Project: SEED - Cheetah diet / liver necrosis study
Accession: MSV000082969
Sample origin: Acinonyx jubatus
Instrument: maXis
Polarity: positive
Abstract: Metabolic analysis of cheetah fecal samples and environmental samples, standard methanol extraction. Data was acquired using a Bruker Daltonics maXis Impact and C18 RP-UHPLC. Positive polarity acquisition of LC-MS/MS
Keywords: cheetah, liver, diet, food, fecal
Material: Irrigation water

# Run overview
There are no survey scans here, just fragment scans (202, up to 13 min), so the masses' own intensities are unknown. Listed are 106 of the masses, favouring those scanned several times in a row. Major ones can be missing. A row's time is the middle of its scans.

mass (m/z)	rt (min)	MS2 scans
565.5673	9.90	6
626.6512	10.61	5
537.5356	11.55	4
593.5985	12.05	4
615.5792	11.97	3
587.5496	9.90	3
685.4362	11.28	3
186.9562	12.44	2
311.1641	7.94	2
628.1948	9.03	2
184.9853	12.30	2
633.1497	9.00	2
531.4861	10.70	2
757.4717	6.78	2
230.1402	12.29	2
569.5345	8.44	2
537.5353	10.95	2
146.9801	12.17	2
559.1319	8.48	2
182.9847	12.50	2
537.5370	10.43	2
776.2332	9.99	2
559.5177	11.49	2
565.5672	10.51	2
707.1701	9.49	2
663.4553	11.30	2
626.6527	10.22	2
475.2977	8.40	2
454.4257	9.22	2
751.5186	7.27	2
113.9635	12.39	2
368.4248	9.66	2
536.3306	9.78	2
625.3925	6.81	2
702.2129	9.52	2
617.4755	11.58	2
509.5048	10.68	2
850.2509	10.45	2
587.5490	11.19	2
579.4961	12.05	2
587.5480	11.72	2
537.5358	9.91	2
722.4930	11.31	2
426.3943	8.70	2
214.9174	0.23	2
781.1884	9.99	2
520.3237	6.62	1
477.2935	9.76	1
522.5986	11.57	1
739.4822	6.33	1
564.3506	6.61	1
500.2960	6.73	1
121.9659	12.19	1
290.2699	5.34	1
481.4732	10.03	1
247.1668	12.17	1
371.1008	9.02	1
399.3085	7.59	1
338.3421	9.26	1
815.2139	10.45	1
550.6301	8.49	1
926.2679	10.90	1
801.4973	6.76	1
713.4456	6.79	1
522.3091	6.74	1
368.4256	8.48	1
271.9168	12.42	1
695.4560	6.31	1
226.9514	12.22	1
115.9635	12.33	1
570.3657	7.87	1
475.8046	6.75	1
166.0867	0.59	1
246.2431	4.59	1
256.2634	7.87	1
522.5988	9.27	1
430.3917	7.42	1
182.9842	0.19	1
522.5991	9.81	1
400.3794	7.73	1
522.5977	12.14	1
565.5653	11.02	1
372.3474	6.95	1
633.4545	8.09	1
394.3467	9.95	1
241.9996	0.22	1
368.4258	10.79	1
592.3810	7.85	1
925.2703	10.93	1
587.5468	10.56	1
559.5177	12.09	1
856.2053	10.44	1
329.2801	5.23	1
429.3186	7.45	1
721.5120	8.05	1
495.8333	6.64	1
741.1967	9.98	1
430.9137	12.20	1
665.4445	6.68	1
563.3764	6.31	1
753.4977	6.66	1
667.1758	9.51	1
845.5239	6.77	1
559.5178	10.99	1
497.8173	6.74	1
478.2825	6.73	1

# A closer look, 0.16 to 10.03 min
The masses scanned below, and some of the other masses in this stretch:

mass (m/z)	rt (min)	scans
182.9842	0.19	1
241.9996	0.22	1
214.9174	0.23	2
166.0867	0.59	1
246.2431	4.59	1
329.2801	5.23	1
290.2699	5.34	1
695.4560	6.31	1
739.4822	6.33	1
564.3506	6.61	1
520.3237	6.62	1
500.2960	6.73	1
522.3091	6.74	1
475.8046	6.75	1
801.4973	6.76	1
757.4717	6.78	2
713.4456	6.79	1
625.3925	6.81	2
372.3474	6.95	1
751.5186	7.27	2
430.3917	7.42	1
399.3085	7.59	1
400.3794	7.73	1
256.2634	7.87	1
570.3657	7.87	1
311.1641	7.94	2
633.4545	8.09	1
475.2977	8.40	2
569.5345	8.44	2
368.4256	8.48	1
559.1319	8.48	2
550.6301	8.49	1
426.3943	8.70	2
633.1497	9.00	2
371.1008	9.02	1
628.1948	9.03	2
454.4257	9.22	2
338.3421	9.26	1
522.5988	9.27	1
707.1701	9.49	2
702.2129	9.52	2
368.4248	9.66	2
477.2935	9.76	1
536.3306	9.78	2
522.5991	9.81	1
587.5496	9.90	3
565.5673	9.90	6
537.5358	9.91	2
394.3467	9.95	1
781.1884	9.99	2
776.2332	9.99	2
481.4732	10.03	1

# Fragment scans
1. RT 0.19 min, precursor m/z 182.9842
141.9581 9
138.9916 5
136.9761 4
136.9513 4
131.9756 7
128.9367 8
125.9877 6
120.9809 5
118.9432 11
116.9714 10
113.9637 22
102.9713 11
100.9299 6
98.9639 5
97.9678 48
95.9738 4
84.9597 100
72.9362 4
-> Reads as inorganic or metal-containing ion.

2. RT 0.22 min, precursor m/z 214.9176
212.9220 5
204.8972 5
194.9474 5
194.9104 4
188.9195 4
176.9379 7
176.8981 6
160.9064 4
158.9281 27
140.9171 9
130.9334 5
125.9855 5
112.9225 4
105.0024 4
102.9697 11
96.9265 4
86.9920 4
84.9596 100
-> Reads as inorganic or metal-containing ion.

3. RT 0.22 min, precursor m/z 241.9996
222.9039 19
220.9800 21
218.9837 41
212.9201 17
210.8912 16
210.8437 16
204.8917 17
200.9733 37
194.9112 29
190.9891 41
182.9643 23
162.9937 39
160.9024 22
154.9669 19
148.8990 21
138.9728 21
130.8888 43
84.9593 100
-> Reads as inorganic or metal-containing ion.

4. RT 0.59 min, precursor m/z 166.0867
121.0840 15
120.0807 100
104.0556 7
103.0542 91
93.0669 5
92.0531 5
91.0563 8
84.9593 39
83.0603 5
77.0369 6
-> Likely Phenylalanine, NC(Cc1ccccc1)C(=O)O or a close isomer (C9H11NO2, [M+H]+). Likely class: Carboxylic acids and derivatives.
Fragment ions:
- m/z 120.0807 C8H10N+
- m/z 103.0542 C8H7+
Ranked candidates for C9H11NO2 [M+H]+:
- Phenylalanine, NC(Cc1ccccc1)C(=O)O 0.45
- none of these 0.55

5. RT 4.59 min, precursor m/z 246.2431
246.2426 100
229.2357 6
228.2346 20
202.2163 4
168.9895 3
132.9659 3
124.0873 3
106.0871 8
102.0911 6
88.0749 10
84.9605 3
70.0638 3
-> Composition C14H32NO2+; not identified further. A better scan would help confirm this.

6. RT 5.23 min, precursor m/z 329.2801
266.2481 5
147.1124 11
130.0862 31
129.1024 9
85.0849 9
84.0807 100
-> Tentatively Lauroyl Lysine, CCCCCCCCCCCC(=O)NCCCCC(N)C(=O)O or a related isomer (C18H36N2O3, [M+H]+). Likely class: Carboxylic acids and derivatives.
Fragment ions:
- m/z 266.2481 C17H32NO+
- m/z 147.1124 C6H15N2O2+
- m/z 130.0862 C6H12NO2+
- m/z 129.1024 C6H13N2O+
- m/z 84.0807 C5H10N+

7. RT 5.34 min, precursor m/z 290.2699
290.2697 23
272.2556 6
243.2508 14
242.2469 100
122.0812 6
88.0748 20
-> C16H36NO3+; most likely C16H35NO3 as [M+H]+. No structure assigned. Likely class: Organonitrogen compounds.
Fragment ions:
- m/z 290.2697 C16H36NO3+ (precursor)
- m/z 242.2469 C15H32NO+
- m/z 122.0812 C4H12NO3+
- m/z 88.0748 C4H10NO+
Ranked candidates for C16H35NO3 [M+H]+:
- N,N-bis(2-hydroxyethyl)dodecan-1-amine oxide, CCCCCCCCCCCC[N+]([O-])(CCO)CCO 0.46
- none of these 0.54

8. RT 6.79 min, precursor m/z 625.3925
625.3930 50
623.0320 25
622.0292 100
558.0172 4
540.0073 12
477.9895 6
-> Tentative composition C34H57O10+. The call may need more than this one scan. Some main peaks are unassigned, so the spectrum may be mixed.

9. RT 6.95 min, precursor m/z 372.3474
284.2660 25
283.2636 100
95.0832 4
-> Likely 2-hexadecanoyloxyethyl-(2-hydroxyethyl)-dimethylazanium, CCCCCCCCCCCCCCCC(=O)OCC[N+](C)(C)CCO or a close isomer (C22H46NO3, [M]+).
Fragment ions:
- m/z 283.2636 C18H35O2+

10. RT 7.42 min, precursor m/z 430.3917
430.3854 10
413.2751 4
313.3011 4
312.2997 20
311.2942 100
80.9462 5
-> Tentatively bis(2-hydroxyethyl)-methyl-(2-octadecanoyloxyethyl)azanium, CCCCCCCCCCCCCCCCCC(=O)OCC[N+](C)(CCO)CCO or a related isomer (C25H52NO4, [M]+).
Fragment ions:
- m/z 430.3854 C25H52NO4+ (precursor)
- m/z 311.2942 C20H39O2+

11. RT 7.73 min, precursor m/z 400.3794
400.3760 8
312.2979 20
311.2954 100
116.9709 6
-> C24H50NO3+; most likely C24H50NO3 as [M]+. No structure assigned.
Fragment ions:
- m/z 400.3760 C24H50NO3+ (precursor)
- m/z 311.2954 C20H39O2+
Ranked candidates for C24H50NO3 [M]+:
- 2-hydroxyethyl-dimethyl-(2-octadecanoyloxyethyl)azanium, CCCCCCCCCCCCCCCCCC(=O)OCC[N+](C)(C)CCO 0.42
- none of these 0.58

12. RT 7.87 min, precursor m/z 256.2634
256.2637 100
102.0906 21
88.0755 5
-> Tentatively Palmitamide, CCCCCCCCCCCCCCCC(N)=O or a related isomer (C16H33NO, [M+H]+). A better scan would help confirm this.
Fragment ions:
- m/z 256.2637 C16H34NO+ (precursor)
- m/z 102.0906 C5H12NO+
- m/z 88.0755 C4H10NO+
Ranked candidates for C16H33NO [M+H]+:
- Palmitamide, CCCCCCCCCCCCCCCC(N)=O 0.29
- none of these 0.71

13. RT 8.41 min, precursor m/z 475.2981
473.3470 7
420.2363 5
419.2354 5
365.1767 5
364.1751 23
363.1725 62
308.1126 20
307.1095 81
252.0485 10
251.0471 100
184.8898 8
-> C28H44O4P+; most likely C28H43O4P as [M+H]+. No structure assigned. Likely class: Organic phosphoric acids and derivatives.
Fragment ions:
- m/z 419.2354 C24H36O4P+
- m/z 363.1725 C20H28O4P+
- m/z 307.1095 C16H20O4P+
- m/z 251.0471 C12H12O4P+

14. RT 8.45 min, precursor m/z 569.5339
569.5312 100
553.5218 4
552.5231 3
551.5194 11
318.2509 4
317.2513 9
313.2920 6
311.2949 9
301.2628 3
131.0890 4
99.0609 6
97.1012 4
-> Reads as inorganic or metal-containing ion. A better scan would help confirm this.

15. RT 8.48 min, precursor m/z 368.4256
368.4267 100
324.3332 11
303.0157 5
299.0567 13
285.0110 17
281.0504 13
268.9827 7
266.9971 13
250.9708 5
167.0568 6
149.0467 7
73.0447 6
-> Tentative composition C25H54N+.

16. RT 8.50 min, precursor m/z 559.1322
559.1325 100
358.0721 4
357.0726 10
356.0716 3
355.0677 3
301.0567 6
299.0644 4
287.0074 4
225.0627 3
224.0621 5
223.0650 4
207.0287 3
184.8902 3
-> Reads as siloxane background ion. A better scan would help confirm this.

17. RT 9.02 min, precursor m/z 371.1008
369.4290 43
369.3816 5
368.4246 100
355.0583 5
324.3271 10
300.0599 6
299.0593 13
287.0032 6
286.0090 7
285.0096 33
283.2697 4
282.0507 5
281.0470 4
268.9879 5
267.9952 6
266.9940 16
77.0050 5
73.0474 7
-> Reads as siloxane background ion. A better scan would help confirm this.

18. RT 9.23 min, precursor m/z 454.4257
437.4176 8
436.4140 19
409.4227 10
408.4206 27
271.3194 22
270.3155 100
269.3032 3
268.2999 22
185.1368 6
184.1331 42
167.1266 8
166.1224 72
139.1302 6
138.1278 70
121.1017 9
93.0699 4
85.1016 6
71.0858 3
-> Tentatively 10-(octadecylamino)-10-oxodecanoic acid, CCCCCCCCCCCCCCCCCCNC(=O)CCCCCCCCC(=O)O or a related isomer (C28H55NO3, [M+H]+). Likely class: Fatty Acyls.
Fragment ions:
- m/z 436.4140 C28H54NO2+
- m/z 408.4206 C27H54NO+
- m/z 270.3155 C18H40N+
- m/z 268.2999 C18H38N+
- m/z 184.1331 C10H18NO2+
- m/z 166.1224 C10H16NO+
- m/z 138.1278 C9H16N+
- m/z 121.1017 C9H13+
- m/z 93.0699 C7H9+
- m/z 85.1016 C6H13+

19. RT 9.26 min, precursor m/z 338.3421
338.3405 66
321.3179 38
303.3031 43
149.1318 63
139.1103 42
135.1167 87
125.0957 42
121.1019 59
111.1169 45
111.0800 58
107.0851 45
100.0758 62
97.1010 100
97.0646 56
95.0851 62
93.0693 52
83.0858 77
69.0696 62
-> C22H44NO+; most likely C22H43NO as [M+H]+. No structure assigned. Likely class: Fatty Acyls.
Fragment ions:
- m/z 338.3405 C22H44NO+ (precursor)
- m/z 149.1318 C11H17+
- m/z 135.1167 C10H15+
- m/z 125.0957 C8H13O+
- m/z 121.1019 C9H13+
- m/z 111.1169 C8H15+
- m/z 111.0800 C7H11O+
- m/z 107.0851 C8H11+
- m/z 100.0758 C5H10NO+
- m/z 97.1010 C7H13+
- m/z 97.0646 C6H9O+
- m/z 95.0851 C7H11+
- m/z 93.0693 C7H9+
- m/z 83.0858 C6H11+
- m/z 69.0696 C5H9+

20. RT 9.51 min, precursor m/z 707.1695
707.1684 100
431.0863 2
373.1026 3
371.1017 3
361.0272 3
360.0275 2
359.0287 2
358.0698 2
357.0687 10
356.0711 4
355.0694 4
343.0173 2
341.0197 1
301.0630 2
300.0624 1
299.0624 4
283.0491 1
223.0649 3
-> Reads as siloxane background ion. A better scan would help confirm this.

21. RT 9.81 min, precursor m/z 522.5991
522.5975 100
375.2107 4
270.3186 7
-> Tentative composition C36H76N+. A better scan would help confirm this.

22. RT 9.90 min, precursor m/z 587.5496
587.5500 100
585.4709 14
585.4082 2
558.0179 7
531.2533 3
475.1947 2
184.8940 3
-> Composition C36H72N2NaO2+; not identified further. This ion alone may not settle the call.

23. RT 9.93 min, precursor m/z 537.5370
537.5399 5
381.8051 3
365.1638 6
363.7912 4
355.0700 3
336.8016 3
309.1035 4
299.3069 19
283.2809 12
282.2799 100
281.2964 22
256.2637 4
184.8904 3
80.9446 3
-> Likely N-[2-(hexadecanoylamino)ethyl]hexadecanamide, CCCCCCCCCCCCCCCC(=O)NCCNC(=O)CCCCCCCCCCCCCCC or a close isomer (C34H68N2O2, [M+H]+). Likely class: Fatty Acyls.
Fragment ions:
- m/z 537.5399 C34H69N2O2+ (precursor)
- m/z 299.3069 C18H39N2O+
- m/z 282.2799 C18H36NO+
- m/z 281.2964 C18H37N2+
- m/z 256.2637 C16H34NO+

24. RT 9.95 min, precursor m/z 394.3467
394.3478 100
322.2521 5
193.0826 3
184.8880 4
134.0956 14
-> [M+H]+ of C28H43N; best candidate, uncertain: DODPA, CC(C)(C)CC(C)(C)c1ccc(Nc2ccc(C(C)(C)CC(C)(C)C)cc2)cc1. Likely class: Benzene and substituted derivatives.
Fragment ions:
- m/z 394.3478 C28H44N+ (precursor)
- m/z 322.2521 C23H32N+
- m/z 134.0956 C9H12N+
Ranked candidates for C28H43N [M+H]+:
- DODPA, CC(C)(C)CC(C)(C)c1ccc(Nc2ccc(C(C)(C)CC(C)(C)C)cc2)cc1 0.56
- CCCCCC(C)(C)c1ccc(Nc2ccc(C(C)(C)CCCCC)cc2)cc1 0.05
- none of these 0.39

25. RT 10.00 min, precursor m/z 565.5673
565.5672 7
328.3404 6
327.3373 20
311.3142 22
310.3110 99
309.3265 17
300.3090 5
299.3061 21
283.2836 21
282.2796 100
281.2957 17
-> Likely N-[2-(hexadecanoylamino)ethyl]octadecanamide, CCCCCCCCCCCCCCCCCC(=O)NCCNC(=O)CCCCCCCCCCCCCCC or a close isomer (C36H72N2O2, [M+H]+). Likely class: Fatty Acyls.
Fragment ions:
- m/z 565.5672 C36H73N2O2+ (precursor)
- m/z 327.3373 C20H43N2O+
- m/z 310.3110 C20H40NO+
- m/z 309.3265 C20H41N2+
- m/z 299.3061 C18H39N2O+
- m/z 282.2796 C18H36NO+
- m/z 281.2957 C18H37N2+

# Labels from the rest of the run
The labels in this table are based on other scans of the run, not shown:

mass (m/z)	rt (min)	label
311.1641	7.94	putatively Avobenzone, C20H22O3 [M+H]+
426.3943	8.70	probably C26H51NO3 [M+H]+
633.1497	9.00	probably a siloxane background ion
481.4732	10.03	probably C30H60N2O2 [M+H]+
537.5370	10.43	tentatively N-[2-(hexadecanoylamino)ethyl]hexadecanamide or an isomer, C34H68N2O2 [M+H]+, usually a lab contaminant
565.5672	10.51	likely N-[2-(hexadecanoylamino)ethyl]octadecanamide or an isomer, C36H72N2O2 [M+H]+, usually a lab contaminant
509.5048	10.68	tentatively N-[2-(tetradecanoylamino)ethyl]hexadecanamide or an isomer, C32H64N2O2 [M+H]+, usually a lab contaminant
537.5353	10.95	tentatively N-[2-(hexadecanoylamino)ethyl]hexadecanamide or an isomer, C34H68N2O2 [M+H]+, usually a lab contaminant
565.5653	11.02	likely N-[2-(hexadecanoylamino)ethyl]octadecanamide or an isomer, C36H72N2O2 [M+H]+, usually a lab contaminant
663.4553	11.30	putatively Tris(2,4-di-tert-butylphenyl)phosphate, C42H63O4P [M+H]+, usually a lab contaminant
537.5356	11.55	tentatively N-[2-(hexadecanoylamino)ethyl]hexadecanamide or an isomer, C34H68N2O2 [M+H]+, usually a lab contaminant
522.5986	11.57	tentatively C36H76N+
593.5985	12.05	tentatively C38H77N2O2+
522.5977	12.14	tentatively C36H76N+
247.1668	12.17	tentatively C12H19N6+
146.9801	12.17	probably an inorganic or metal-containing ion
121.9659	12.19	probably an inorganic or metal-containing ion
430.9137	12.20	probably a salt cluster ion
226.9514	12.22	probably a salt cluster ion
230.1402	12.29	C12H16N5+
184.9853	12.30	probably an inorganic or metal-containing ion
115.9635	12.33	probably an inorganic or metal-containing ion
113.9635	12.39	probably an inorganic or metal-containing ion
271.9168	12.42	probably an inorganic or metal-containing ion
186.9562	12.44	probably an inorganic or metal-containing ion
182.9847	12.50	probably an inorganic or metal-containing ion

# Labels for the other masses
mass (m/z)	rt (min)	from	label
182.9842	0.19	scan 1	probably an inorganic or metal-containing ion
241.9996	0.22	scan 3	probably an inorganic or metal-containing ion
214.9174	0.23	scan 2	probably an inorganic or metal-containing ion
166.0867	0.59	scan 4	likely Phenylalanine or an isomer, C9H11NO2 [M+H]+
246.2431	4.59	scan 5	probably C14H32NO2+
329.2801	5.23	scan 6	tentatively Lauroyl Lysine or an isomer, C18H36N2O3 [M+H]+
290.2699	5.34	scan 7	probably C16H35NO3 [M+H]+
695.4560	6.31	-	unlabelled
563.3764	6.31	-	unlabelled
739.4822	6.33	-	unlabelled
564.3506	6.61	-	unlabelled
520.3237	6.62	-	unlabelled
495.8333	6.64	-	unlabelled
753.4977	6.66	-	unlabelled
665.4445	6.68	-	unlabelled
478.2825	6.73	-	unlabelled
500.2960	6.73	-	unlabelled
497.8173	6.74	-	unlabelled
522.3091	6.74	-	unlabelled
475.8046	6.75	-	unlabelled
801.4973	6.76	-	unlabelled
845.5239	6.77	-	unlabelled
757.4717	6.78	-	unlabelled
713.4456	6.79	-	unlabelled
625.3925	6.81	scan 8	tentatively C34H57O10+ (the spectrum may be mixed)
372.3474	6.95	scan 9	likely 2-hexadecanoyloxyethyl-(2-hydroxyethyl)-dimethylazanium or an isomer, C22H46NO3 [M]+
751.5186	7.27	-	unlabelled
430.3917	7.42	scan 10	tentatively bis(2-hydroxyethyl)-methyl-(2-octadecanoyloxyethyl)azanium or an isomer, C25H52NO4 [M]+, usually a lab contaminant
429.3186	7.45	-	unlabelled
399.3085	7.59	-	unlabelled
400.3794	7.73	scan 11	probably C24H50NO3 [M]+
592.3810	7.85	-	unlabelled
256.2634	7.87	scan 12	tentatively Palmitamide or an isomer, C16H33NO [M+H]+, usually a lab contaminant
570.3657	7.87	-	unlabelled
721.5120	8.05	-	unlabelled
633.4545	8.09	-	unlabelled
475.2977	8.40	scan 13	probably C28H43O4P [M+H]+
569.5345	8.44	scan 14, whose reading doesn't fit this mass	unlabelled
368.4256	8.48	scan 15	tentatively C25H54N+
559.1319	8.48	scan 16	probably a siloxane background ion
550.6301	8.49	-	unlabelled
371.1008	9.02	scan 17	probably a siloxane background ion
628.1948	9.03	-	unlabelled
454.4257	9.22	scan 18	tentatively 10-(octadecylamino)-10-oxodecanoic acid or an isomer, C28H55NO3 [M+H]+, usually a lab contaminant
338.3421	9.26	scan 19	probably C22H43NO [M+H]+
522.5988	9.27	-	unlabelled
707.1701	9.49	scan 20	probably a siloxane background ion
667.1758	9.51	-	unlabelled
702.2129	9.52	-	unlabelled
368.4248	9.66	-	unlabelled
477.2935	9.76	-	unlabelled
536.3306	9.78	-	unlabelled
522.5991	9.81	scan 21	tentatively C36H76N+
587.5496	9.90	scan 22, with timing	probably [M+Na]+ of the molecule that gives 565.5673 (likely N-[2-(hexadecanoylamino)ethyl]octadecanamide or an isomer), usually a lab contaminant
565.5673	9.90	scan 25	likely N-[2-(hexadecanoylamino)ethyl]octadecanamide or an isomer, C36H72N2O2 [M+H]+, usually a lab contaminant
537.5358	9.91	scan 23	likely N-[2-(hexadecanoylamino)ethyl]hexadecanamide or an isomer, C34H68N2O2 [M+H]+, usually a lab contaminant
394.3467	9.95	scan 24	tentatively DODPA, C28H43N [M+H]+, usually a lab contaminant
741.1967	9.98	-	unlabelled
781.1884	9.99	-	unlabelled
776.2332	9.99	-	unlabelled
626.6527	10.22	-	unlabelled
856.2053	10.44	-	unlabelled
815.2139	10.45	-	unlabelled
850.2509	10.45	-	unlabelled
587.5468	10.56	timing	probably [M+Na]+ of the molecule that gives 565.5672 (likely N-[2-(hexadecanoylamino)ethyl]octadecanamide or an isomer), usually a lab contaminant
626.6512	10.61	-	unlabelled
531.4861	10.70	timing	probably [M+Na]+ of the molecule that gives 509.5048 (C32H64N2O2), usually a lab contaminant
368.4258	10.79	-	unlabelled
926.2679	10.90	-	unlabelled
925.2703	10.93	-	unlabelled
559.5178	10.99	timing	probably [M+Na]+ of the molecule that gives 537.5353 (tentatively N-[2-(hexadecanoylamino)ethyl]hexadecanamide or an isomer), usually a lab contaminant
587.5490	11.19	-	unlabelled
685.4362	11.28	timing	probably [M+Na]+ of the molecule that gives 663.4553 (putatively Tris(2,4-di-tert-butylphenyl)phosphate), usually a lab contaminant
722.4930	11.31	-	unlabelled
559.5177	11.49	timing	probably [M+Na]+ of the molecule that gives 537.5356 (tentatively N-[2-(hexadecanoylamino)ethyl]hexadecanamide or an isomer), usually a lab contaminant
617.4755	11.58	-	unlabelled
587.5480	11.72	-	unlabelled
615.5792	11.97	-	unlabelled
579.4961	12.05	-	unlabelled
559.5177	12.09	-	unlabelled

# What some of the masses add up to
- At 9.90 min, 2 masses probably come from one molecule, likely N-[2-(hexadecanoylamino)ethyl]octadecanamide or an isomer (C36H72N2O2), usually a lab contaminant: 565.5673 [M+H]+ and 587.5496 [M+Na]+.
- At 10.51 min, 2 masses probably come from one molecule, likely N-[2-(hexadecanoylamino)ethyl]octadecanamide or an isomer (C36H72N2O2), usually a lab contaminant: 565.5672 [M+H]+ and 587.5468 [M+Na]+.
- At 10.68 min, 2 masses probably come from one molecule, tentatively N-[2-(tetradecanoylamino)ethyl]hexadecanamide or an isomer (C32H64N2O2), usually a lab contaminant: 509.5048 [M+H]+ and 531.4861 [M+Na]+.
- At 10.95 min, 2 masses probably come from one molecule, tentatively N-[2-(hexadecanoylamino)ethyl]hexadecanamide or an isomer (C34H68N2O2), usually a lab contaminant: 537.5353 [M+H]+ and 559.5178 [M+Na]+.
- At 11.30 min, 2 masses probably come from one molecule, putatively Tris(2,4-di-tert-butylphenyl)phosphate (C42H63O4P), usually a lab contaminant: 663.4553 [M+H]+ and 685.4362 [M+Na]+.
- At 11.55 min, 2 masses probably come from one molecule, tentatively N-[2-(hexadecanoylamino)ethyl]hexadecanamide or an isomer (C34H68N2O2), usually a lab contaminant: 537.5356 [M+H]+ and 559.5177 [M+Na]+.